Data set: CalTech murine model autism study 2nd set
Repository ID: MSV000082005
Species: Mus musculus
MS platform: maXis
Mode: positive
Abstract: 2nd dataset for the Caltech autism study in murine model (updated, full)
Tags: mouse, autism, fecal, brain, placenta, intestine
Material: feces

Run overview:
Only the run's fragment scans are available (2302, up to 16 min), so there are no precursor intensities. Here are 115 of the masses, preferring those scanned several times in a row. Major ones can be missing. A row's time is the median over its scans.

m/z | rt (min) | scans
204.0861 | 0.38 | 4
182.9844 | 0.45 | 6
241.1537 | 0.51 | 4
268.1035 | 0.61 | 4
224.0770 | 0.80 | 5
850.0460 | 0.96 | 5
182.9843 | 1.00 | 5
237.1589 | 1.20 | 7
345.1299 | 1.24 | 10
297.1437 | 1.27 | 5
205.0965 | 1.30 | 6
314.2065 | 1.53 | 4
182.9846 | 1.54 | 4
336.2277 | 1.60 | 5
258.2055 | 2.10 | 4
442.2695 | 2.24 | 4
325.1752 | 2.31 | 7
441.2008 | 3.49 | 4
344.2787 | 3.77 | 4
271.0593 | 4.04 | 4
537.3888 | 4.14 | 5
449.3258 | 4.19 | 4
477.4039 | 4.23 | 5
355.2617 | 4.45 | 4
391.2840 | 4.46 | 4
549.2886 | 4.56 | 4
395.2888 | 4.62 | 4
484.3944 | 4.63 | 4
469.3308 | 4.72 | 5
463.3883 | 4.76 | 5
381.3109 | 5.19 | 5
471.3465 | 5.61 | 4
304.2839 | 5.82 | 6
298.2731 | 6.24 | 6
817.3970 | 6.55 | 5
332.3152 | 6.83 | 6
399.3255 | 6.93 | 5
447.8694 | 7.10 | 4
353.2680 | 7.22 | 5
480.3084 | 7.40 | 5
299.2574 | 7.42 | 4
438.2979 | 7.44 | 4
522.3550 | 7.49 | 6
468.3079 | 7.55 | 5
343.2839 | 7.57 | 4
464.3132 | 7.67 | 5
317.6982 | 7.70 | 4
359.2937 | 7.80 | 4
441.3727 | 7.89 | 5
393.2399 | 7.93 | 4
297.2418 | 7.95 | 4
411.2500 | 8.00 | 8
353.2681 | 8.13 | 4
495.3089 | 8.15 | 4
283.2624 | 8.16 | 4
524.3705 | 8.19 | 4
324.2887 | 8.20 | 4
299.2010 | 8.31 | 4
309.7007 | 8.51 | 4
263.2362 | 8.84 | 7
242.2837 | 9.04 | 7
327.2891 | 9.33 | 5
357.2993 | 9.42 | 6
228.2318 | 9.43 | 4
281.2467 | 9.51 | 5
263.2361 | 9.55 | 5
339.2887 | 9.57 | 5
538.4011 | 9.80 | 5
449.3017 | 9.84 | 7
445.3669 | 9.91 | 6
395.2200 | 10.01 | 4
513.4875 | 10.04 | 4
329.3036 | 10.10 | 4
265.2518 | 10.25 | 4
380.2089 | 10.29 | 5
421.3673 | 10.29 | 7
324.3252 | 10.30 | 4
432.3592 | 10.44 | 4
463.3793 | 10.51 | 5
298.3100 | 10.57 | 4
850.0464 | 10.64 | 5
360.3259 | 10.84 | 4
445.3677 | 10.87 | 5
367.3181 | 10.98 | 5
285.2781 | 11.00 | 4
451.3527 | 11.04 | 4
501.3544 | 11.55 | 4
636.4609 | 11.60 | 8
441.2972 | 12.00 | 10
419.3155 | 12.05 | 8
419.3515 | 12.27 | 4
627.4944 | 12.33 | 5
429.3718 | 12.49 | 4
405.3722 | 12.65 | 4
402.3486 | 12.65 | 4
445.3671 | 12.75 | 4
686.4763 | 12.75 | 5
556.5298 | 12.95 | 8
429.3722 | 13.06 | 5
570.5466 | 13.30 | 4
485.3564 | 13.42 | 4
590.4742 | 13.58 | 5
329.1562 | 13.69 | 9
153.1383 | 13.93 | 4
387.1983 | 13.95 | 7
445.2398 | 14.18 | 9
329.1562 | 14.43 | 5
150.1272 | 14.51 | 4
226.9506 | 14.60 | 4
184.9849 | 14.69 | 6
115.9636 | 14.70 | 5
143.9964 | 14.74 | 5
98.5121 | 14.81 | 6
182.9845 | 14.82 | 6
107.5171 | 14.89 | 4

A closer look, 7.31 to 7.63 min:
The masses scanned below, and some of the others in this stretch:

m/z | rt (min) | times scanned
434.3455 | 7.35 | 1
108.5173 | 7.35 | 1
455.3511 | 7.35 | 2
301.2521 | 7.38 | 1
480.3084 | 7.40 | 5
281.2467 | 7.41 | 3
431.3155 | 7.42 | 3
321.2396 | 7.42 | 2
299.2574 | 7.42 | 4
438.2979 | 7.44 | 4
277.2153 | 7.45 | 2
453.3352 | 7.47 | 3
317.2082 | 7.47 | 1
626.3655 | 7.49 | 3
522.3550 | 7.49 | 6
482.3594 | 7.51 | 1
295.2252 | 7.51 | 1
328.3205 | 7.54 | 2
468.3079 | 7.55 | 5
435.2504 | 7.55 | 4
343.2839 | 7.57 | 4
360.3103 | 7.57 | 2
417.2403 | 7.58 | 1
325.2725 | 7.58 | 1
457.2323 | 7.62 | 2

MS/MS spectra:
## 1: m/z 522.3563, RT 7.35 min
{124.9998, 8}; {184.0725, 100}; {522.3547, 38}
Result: The ion is C26H53NO7P+. Class: Glycerophospholipids.
Fragment ions: m/z 124.9998 C2H6O4P+; m/z 184.0725 C5H15NO4P+; m/z 522.3547 C26H53NO7P+ (precursor)

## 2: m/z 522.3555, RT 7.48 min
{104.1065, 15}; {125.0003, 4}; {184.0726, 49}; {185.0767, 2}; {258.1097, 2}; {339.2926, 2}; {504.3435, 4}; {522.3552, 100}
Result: LPC 18:1, C26H52NO7P, [M+H]+; lysophosphatidylcholine by its class-specific fragments.
Fragment ions: m/z 104.1065 C5H14NO+; m/z 125.0003 C2H6O4P+; m/z 184.0726 C5H15NO4P+; m/z 504.3435 C26H51NO6P+ loss of H2O; m/z 522.3552 C26H53NO7P+ (precursor)

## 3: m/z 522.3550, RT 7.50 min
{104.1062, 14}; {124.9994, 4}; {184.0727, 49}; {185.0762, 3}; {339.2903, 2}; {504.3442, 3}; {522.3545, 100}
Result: Fragments are those of a lysophosphatidylcholine. Mass fits LPC 18:1, C26H52NO7P, as [M+H]+.
Fragment ions: m/z 104.1062 C5H14NO+; m/z 124.9994 C2H6O4P+; m/z 184.0727 C5H15NO4P+; m/z 504.3442 C26H51NO6P+ loss of H2O; m/z 522.3545 C26H53NO7P+ (precursor)

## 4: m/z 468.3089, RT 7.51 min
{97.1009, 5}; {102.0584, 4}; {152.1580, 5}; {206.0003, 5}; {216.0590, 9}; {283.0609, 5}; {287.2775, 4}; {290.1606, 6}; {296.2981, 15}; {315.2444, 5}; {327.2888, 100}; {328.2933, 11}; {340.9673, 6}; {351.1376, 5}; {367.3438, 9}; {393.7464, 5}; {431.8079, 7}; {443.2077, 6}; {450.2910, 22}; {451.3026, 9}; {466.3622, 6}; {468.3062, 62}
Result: lysophosphatidylethanolamine; LPE 17:0; C22H46NO7P; [M+H]+.
Fragment ions: m/z 97.1009 C7H13+; m/z 327.2888 C20H39O3+; m/z 468.3062 C22H47NO7P+ (precursor)

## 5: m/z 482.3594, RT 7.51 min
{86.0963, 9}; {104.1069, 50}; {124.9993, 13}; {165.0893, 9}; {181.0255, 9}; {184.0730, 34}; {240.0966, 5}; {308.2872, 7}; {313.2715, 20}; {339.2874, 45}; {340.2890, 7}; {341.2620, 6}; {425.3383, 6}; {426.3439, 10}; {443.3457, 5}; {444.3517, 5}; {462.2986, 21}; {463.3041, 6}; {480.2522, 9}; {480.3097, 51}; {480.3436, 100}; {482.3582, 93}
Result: The ion is C24H53NO6P+.

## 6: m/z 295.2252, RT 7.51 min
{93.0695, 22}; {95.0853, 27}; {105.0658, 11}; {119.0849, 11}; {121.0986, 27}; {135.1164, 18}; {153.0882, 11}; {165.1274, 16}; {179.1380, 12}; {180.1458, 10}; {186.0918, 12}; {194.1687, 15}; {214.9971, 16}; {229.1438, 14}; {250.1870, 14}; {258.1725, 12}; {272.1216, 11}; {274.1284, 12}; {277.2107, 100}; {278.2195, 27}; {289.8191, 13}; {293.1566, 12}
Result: The ion is C18H31O3+. This scan alone may not settle the call.

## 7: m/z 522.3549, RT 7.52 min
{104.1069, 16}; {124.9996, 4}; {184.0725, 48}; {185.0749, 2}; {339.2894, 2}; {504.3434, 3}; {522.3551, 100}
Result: [M+H]+ of LPC 18:1, C26H52NO7P (rule-based lipid annotation). Double-bond position and branching are not determined.
Fragment ions: m/z 104.1069 C5H14NO+; m/z 124.9996 C2H6O4P+; m/z 184.0725 C5H15NO4P+; m/z 339.2894 C21H39O3+; m/z 504.3434 C26H51NO6P+ loss of H2O; m/z 522.3551 C26H53NO7P+ (precursor)

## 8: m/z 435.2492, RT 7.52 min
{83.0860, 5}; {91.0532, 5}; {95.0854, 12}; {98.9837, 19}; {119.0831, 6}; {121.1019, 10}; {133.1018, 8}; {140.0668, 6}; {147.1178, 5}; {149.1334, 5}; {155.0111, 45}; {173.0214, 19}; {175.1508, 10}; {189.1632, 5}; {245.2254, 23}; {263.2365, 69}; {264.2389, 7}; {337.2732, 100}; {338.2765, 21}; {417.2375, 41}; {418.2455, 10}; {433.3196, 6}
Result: Tentatively the lipid LPA 18:2 (C21H39O7P, [M+H]+). This scan alone may not settle the call.
Fragment ions: m/z 83.0860 C6H11+; m/z 91.0532 C7H7+; m/z 95.0854 C7H11+; m/z 98.9837 H4O4P+; m/z 121.1019 C9H13+; m/z 133.1018 C10H13+; m/z 189.1632 C14H21+; m/z 245.2254 C18H29+; m/z 263.2365 C18H31O+; m/z 337.2732 C21H37O3+ loss of H3PO4; m/z 417.2375 C21H38O6P+ loss of H2O

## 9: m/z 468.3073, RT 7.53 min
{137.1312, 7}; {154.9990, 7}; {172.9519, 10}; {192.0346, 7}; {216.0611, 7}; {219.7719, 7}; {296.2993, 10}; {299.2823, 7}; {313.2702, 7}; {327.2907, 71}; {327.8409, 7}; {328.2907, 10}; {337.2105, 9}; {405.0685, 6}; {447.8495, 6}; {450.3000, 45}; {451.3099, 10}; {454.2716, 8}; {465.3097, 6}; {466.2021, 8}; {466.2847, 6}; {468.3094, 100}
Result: LPE 17:0, C22H46NO7P, [M+H]+; lysophosphatidylethanolamine by its class-specific fragments. Branching and the place of the chain on the backbone are not determined.
Fragment ions: m/z 137.1312 C10H17+; m/z 216.0611 C5H15NO6P+; m/z 313.2702 C19H37O3+; m/z 337.2105 C16H34O5P+; m/z 468.3094 C22H47NO7P+ (precursor)

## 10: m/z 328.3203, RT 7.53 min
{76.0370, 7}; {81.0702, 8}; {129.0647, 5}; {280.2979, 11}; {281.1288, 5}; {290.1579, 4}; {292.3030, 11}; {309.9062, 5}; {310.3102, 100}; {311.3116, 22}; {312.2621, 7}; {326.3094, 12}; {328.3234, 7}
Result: Ion C20H42NO2+, likely [M+H]+ of C20H41NO2; structure open.
Fragment ions: m/z 81.0702 C6H9+; m/z 280.2979 C19H38N+ loss of CH4O2; m/z 310.3102 C20H40NO+ loss of H2O; m/z 328.3234 C20H42NO2+ (precursor)
Possible structures for C20H41NO2 [M+H]+ (probability): N,N-Dimethylsphingosine, CCCCCCCCCCCCCC=CC(O)C(CO)N(C)C 0.06; 2-(methylamino)nonadec-4-ene-1,3-diol, CCCCCCCCCCCCCCC=CC(O)C(CO)NC 0.04; other 0.90

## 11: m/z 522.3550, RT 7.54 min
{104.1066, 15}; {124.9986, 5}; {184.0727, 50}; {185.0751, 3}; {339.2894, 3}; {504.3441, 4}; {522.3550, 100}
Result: lysophosphatidylcholine; LPC 18:1; C26H52NO7P; [M+H]+.
Fragment ions: m/z 104.1066 C5H14NO+; m/z 124.9986 C2H6O4P+; m/z 184.0727 C5H15NO4P+; m/z 339.2894 C21H39O3+; m/z 504.3441 C26H51NO6P+ loss of H2O; m/z 522.3550 C26H53NO7P+ (precursor)

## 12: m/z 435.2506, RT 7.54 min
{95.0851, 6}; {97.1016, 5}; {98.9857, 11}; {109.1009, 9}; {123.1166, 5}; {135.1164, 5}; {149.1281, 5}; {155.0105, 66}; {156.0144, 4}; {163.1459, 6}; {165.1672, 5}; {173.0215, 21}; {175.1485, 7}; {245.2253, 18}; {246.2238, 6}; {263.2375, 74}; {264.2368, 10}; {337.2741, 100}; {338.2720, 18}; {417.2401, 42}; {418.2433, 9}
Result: Tentatively the lipid LPA 18:2 (C21H39O7P, [M+H]+).
Fragment ions: m/z 95.0851 C7H11+; m/z 97.1016 C7H13+; m/z 109.1009 C8H13+; m/z 123.1166 C9H15+; m/z 135.1164 C10H15+; m/z 155.0105 C3H8O5P+; m/z 175.1485 C13H19+; m/z 245.2253 C18H29+; m/z 263.2375 C18H31O+; m/z 337.2741 C21H37O3+ loss of H3PO4; m/z 417.2401 C21H38O6P+ loss of H2O

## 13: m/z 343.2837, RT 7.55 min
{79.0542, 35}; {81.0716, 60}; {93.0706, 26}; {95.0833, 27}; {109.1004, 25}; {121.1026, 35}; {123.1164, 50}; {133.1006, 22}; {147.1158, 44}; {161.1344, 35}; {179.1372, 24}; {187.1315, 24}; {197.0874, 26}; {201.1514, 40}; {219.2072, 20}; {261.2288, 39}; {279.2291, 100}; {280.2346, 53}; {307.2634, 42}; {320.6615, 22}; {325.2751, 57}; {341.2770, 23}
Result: Best ion formula, uncertain: C20H39O4+. Much of the strong signal is not assigned to this ion.

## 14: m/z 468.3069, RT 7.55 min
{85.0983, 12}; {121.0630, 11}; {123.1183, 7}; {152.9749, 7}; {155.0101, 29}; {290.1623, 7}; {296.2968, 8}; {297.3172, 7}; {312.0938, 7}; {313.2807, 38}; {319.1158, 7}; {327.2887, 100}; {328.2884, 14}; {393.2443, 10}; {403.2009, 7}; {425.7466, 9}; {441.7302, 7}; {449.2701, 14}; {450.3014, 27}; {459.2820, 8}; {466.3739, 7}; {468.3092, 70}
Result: The ion is C22H47NO7P+. Class: Glycerophospholipids.
Fragment ions: m/z 155.0101 C3H8O5P+; m/z 327.2887 C20H39O3+; m/z 468.3092 C22H47NO7P+ (precursor)

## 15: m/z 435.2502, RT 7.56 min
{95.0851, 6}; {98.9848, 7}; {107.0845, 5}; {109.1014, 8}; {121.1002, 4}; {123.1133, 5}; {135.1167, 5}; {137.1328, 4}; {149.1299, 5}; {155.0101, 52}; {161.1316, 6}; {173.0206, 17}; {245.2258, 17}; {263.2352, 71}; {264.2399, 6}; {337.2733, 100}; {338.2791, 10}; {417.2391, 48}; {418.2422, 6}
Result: Tentatively the lipid LPA 18:2 (C21H39O7P, [M+H]+).
Fragment ions: m/z 95.0851 C7H11+; m/z 98.9848 H4O4P+; m/z 107.0845 C8H11+; m/z 109.1014 C8H13+; m/z 121.1002 C9H13+; m/z 135.1167 C10H15+; m/z 137.1328 C10H17+; m/z 155.0101 C3H8O5P+; m/z 161.1316 C12H17+; m/z 173.0206 C3H10O6P+; m/z 245.2258 C18H29+; m/z 263.2352 C18H31O+; m/z 337.2733 C21H37O3+ loss of H3PO4; m/z 417.2391 C21H38O6P+ loss of H2O

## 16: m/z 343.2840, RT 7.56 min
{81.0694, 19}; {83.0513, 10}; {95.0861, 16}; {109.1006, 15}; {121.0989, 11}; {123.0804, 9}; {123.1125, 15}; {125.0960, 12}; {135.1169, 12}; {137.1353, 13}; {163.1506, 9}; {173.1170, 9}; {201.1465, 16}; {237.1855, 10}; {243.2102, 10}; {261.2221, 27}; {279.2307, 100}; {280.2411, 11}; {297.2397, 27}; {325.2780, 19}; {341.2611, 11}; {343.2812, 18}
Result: Ion C20H39O4+, likely [M+H]+ of C20H38O4; structure open. Class: Fatty Acyls.
Fragment ions: m/z 81.0694 C6H9+; m/z 95.0861 C7H11+; m/z 109.1006 C8H13+; m/z 123.0804 C8H11O+; m/z 125.0960 C8H13O+; m/z 135.1169 C10H15+; m/z 173.1170 C9H17O3+; m/z 201.1465 C11H21O3+; m/z 243.2102 C18H27+; m/z 261.2221 C18H29O+; m/z 279.2307 C18H31O2+; m/z 297.2397 C18H33O3+ loss of C2H6O; m/z 343.2812 C20H39O4+ (precursor)

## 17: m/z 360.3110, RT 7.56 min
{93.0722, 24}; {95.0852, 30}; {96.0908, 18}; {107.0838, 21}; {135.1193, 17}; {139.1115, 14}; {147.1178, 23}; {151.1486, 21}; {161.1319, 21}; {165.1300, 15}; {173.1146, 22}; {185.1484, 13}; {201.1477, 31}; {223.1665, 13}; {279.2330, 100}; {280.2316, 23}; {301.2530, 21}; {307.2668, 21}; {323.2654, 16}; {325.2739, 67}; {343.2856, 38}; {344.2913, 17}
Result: Elutes with scan 16, and the two masses fit one molecule, C20H38O4, as [M+H]+ there and [M+NH4]+ here. So this ion is probably C20H42NO4+.

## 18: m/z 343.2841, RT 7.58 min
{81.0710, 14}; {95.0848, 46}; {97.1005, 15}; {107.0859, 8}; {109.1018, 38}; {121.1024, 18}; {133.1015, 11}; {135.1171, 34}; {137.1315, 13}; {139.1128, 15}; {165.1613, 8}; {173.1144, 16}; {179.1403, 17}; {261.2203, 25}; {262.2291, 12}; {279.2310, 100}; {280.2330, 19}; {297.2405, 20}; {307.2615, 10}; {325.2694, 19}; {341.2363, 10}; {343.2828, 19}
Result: Ion C20H39O4+, likely [M+H]+ of C20H38O4; structure open. Class: Fatty Acyls.
Fragment ions: m/z 95.0848 C7H11+; m/z 97.1005 C7H13+; m/z 107.0859 C8H11+; m/z 109.1018 C8H13+; m/z 133.1015 C10H13+; m/z 135.1171 C10H15+; m/z 137.1315 C10H17+; m/z 261.2203 C18H29O+; m/z 262.2291 C18H30O+•; m/z 279.2310 C18H31O2+; m/z 297.2405 C18H33O3+ loss of C2H6O; m/z 307.2615 C20H35O2+ loss of 2 H2O; m/z 343.2828 C20H39O4+ (precursor)

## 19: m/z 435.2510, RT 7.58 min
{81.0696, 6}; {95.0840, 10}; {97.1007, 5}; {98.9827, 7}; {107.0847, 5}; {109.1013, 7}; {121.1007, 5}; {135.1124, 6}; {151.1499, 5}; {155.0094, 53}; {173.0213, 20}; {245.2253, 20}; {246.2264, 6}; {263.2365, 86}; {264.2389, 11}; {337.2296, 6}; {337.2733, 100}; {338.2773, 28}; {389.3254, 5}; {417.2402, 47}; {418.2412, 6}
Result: Tentatively the lipid LPA 18:2 (C21H39O7P, [M+H]+).
Fragment ions: m/z 81.0696 C6H9+; m/z 95.0840 C7H11+; m/z 97.1007 C7H13+; m/z 98.9827 H4O4P+; m/z 107.0847 C8H11+; m/z 109.1013 C8H13+; m/z 121.1007 C9H13+; m/z 155.0094 C3H8O5P+; m/z 245.2253 C18H29+; m/z 263.2365 C18H31O+; m/z 337.2733 C21H37O3+ loss of H3PO4; m/z 417.2402 C21H38O6P+ loss of H2O

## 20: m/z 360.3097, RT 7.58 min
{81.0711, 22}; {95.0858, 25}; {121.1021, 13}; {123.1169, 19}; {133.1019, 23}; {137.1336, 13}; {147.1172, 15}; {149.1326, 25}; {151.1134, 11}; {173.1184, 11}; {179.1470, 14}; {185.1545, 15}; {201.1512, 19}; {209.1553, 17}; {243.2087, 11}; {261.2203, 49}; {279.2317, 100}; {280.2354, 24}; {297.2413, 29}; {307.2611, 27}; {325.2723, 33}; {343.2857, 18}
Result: Appears at about the same time as scan 16, and the two masses fit one molecule, C20H38O4, as [M+H]+ there and [M+NH4]+ here. That would make the ion C20H42NO4+.
Fragment ions: m/z 95.0858 C7H11+; m/z 123.1169 C9H15+; m/z 147.1172 C11H15+; m/z 149.1326 C11H17+; m/z 243.2087 C18H27+; m/z 261.2203 C18H29O+; m/z 279.2317 C18H31O2+; m/z 297.2413 C18H33O3+; m/z 307.2611 C20H35O2+ loss of 2 H2O + NH3; m/z 325.2723 C20H37O3+ loss of H2O + NH3

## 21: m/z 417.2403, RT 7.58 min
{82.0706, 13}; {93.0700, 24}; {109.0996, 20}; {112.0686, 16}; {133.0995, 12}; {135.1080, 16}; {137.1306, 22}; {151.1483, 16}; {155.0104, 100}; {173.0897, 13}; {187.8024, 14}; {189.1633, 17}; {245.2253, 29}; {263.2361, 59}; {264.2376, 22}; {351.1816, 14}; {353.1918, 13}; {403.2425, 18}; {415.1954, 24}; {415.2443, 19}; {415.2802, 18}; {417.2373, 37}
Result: Elutes with scan 8, and the two masses fit one molecule, C21H39O7P, as [M+H]+ there and [M+H-H2O]+ here. That would make the ion C21H38O6P+.

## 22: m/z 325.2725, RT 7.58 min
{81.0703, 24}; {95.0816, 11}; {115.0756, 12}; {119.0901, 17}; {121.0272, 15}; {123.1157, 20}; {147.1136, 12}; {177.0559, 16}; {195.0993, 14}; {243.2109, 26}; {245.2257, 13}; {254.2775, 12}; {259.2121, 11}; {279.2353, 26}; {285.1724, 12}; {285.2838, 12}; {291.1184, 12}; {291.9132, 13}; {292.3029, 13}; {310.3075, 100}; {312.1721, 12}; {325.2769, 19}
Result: The ion is C20H37O3+. This scan alone may not settle the call. Much of the strong signal is not assigned to this ion.

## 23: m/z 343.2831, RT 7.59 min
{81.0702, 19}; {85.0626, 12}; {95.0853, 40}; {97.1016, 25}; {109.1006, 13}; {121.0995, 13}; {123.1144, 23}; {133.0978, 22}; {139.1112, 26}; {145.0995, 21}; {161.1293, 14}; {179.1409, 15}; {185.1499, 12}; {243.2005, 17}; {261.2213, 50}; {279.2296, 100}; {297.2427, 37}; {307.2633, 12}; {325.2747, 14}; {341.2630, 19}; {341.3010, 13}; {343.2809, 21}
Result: Ion C20H39O4+, likely [M+H]+ of C20H38O4; structure open. Class: Fatty Acyls.
Fragment ions: m/z 81.0702 C6H9+; m/z 95.0853 C7H11+; m/z 97.1016 C7H13+; m/z 109.1006 C8H13+; m/z 121.0995 C9H13+; m/z 139.1112 C9H15O+; m/z 145.0995 C11H13+; m/z 261.2213 C18H29O+; m/z 279.2296 C18H31O2+; m/z 297.2427 C18H33O3+ loss of C2H6O; m/z 307.2633 C20H35O2+ loss of 2 H2O; m/z 325.2747 C20H37O3+ loss of H2O; m/z 343.2809 C20H39O4+ (precursor)

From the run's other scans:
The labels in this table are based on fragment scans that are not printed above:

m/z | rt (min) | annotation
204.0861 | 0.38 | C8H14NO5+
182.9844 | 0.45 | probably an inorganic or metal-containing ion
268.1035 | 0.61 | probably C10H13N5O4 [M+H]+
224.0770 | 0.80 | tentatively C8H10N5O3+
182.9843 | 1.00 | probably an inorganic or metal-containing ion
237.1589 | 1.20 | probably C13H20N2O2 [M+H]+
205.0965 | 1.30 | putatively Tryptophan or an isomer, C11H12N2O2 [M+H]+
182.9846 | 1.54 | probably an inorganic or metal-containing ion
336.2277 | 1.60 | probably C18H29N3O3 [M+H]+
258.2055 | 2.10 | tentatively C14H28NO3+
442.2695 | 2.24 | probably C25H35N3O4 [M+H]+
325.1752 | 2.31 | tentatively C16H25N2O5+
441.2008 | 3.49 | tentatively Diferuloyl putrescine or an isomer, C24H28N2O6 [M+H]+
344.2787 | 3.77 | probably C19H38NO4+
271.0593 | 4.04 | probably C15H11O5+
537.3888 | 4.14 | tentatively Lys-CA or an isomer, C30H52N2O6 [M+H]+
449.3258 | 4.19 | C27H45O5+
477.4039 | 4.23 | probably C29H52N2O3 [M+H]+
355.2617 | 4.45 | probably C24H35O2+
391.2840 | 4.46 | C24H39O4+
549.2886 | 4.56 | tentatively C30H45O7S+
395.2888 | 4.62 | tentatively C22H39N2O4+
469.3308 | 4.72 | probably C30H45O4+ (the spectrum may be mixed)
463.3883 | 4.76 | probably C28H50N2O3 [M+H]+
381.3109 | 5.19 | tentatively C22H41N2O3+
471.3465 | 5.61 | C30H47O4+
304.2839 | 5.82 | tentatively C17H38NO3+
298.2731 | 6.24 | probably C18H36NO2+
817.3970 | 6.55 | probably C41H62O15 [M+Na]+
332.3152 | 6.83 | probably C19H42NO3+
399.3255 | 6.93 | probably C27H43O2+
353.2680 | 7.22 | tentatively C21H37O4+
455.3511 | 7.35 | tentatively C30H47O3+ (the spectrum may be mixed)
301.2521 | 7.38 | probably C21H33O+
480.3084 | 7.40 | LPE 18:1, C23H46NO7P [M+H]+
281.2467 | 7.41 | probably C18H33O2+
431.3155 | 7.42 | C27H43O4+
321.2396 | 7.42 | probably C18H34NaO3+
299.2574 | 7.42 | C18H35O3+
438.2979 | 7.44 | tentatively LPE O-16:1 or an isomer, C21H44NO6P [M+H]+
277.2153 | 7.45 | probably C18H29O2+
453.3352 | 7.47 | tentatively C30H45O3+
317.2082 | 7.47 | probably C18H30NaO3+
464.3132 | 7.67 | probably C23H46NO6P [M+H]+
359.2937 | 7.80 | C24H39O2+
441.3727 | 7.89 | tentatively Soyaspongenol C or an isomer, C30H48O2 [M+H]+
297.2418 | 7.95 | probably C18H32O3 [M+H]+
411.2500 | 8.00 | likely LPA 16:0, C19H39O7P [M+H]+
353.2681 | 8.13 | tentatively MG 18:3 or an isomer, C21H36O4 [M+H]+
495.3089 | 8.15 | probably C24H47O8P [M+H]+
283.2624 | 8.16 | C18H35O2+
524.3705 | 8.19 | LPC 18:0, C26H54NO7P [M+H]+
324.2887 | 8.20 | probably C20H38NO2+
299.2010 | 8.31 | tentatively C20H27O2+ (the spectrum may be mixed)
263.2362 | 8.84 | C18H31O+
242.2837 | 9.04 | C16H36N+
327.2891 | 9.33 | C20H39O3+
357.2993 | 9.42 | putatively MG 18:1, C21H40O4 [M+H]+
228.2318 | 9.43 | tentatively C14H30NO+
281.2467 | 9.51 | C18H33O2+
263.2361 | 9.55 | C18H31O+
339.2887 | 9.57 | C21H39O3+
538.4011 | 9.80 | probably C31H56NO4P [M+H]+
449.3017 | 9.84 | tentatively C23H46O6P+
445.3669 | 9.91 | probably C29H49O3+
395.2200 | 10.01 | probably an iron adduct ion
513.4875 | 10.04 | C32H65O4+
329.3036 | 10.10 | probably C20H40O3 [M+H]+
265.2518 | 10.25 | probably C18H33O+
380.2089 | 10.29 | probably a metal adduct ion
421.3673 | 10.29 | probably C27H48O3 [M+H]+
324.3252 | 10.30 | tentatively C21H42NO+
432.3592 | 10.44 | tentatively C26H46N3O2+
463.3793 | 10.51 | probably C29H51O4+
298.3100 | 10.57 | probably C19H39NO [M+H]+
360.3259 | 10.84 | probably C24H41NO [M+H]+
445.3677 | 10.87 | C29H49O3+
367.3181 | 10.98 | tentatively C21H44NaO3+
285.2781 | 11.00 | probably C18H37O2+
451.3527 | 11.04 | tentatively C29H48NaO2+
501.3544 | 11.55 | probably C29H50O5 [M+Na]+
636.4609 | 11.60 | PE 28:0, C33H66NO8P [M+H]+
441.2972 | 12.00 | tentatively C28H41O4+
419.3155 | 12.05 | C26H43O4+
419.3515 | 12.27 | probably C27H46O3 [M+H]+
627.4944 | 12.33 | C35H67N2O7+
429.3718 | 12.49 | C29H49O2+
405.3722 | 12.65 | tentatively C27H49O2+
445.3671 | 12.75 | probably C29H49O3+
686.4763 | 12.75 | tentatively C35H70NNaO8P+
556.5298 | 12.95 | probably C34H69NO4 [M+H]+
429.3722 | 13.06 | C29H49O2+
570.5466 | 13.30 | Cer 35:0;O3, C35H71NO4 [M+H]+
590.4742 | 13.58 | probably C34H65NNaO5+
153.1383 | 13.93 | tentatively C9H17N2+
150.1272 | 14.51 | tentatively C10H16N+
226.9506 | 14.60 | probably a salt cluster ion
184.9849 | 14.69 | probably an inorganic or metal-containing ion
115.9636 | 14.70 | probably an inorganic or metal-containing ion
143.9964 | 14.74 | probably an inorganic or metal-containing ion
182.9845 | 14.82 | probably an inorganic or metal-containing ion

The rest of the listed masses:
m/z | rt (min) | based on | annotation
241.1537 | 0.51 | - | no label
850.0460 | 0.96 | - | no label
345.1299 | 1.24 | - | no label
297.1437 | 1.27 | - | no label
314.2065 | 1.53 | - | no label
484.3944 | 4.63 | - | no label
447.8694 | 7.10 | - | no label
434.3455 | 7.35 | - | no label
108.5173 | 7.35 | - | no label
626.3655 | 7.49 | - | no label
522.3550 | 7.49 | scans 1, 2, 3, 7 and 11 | LPC 18:1, C26H52NO7P [M+H]+
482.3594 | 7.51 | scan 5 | probably C24H53NO6P+
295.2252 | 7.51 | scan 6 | probably C18H31O3+
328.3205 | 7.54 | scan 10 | probably C20H41NO2 [M+H]+
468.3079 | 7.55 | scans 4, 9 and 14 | LPE 17:0, C22H46NO7P [M+H]+
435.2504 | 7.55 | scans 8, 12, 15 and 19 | tentatively LPA 18:2, C21H39O7P [M+H]+
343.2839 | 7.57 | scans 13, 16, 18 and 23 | probably C20H38O4 [M+H]+
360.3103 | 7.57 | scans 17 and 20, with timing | probably [M+NH4]+ of the molecule that gives 343.2839 (C20H38O4)
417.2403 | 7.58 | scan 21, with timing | probably [M+H-H2O]+ of the molecule that gives 435.2504 (tentatively LPA 18:2)
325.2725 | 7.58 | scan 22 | probably C20H37O3+ (the spectrum may be mixed)
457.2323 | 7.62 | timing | probably [M+Na]+ of the molecule that gives 435.2504 (tentatively LPA 18:2)
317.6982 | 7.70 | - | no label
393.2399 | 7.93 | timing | probably [M+H-H2O]+ of the molecule that gives 411.2500 (likely LPA 16:0)
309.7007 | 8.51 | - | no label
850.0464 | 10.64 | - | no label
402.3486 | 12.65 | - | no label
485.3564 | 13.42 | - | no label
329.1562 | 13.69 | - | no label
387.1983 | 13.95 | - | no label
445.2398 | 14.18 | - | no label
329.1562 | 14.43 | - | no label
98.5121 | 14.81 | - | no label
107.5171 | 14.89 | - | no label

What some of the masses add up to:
- At 7.55 min, 3 masses probably come from one molecule, tentatively LPA 18:2 (C21H39O7P): 435.2504 [M+H]+, 457.2323 [M+Na]+ and 417.2403 [M+H-H2O]+.
- At 7.57 min, 2 masses probably come from one molecule, C20H38O4: 343.2839 [M+H]+ and 360.3103 [M+NH4]+.
- At 8.00 min, 2 masses probably come from one molecule, likely LPA 16:0 (C19H39O7P): 411.2500 [M+H]+ and 393.2399 [M+H-H2O]+.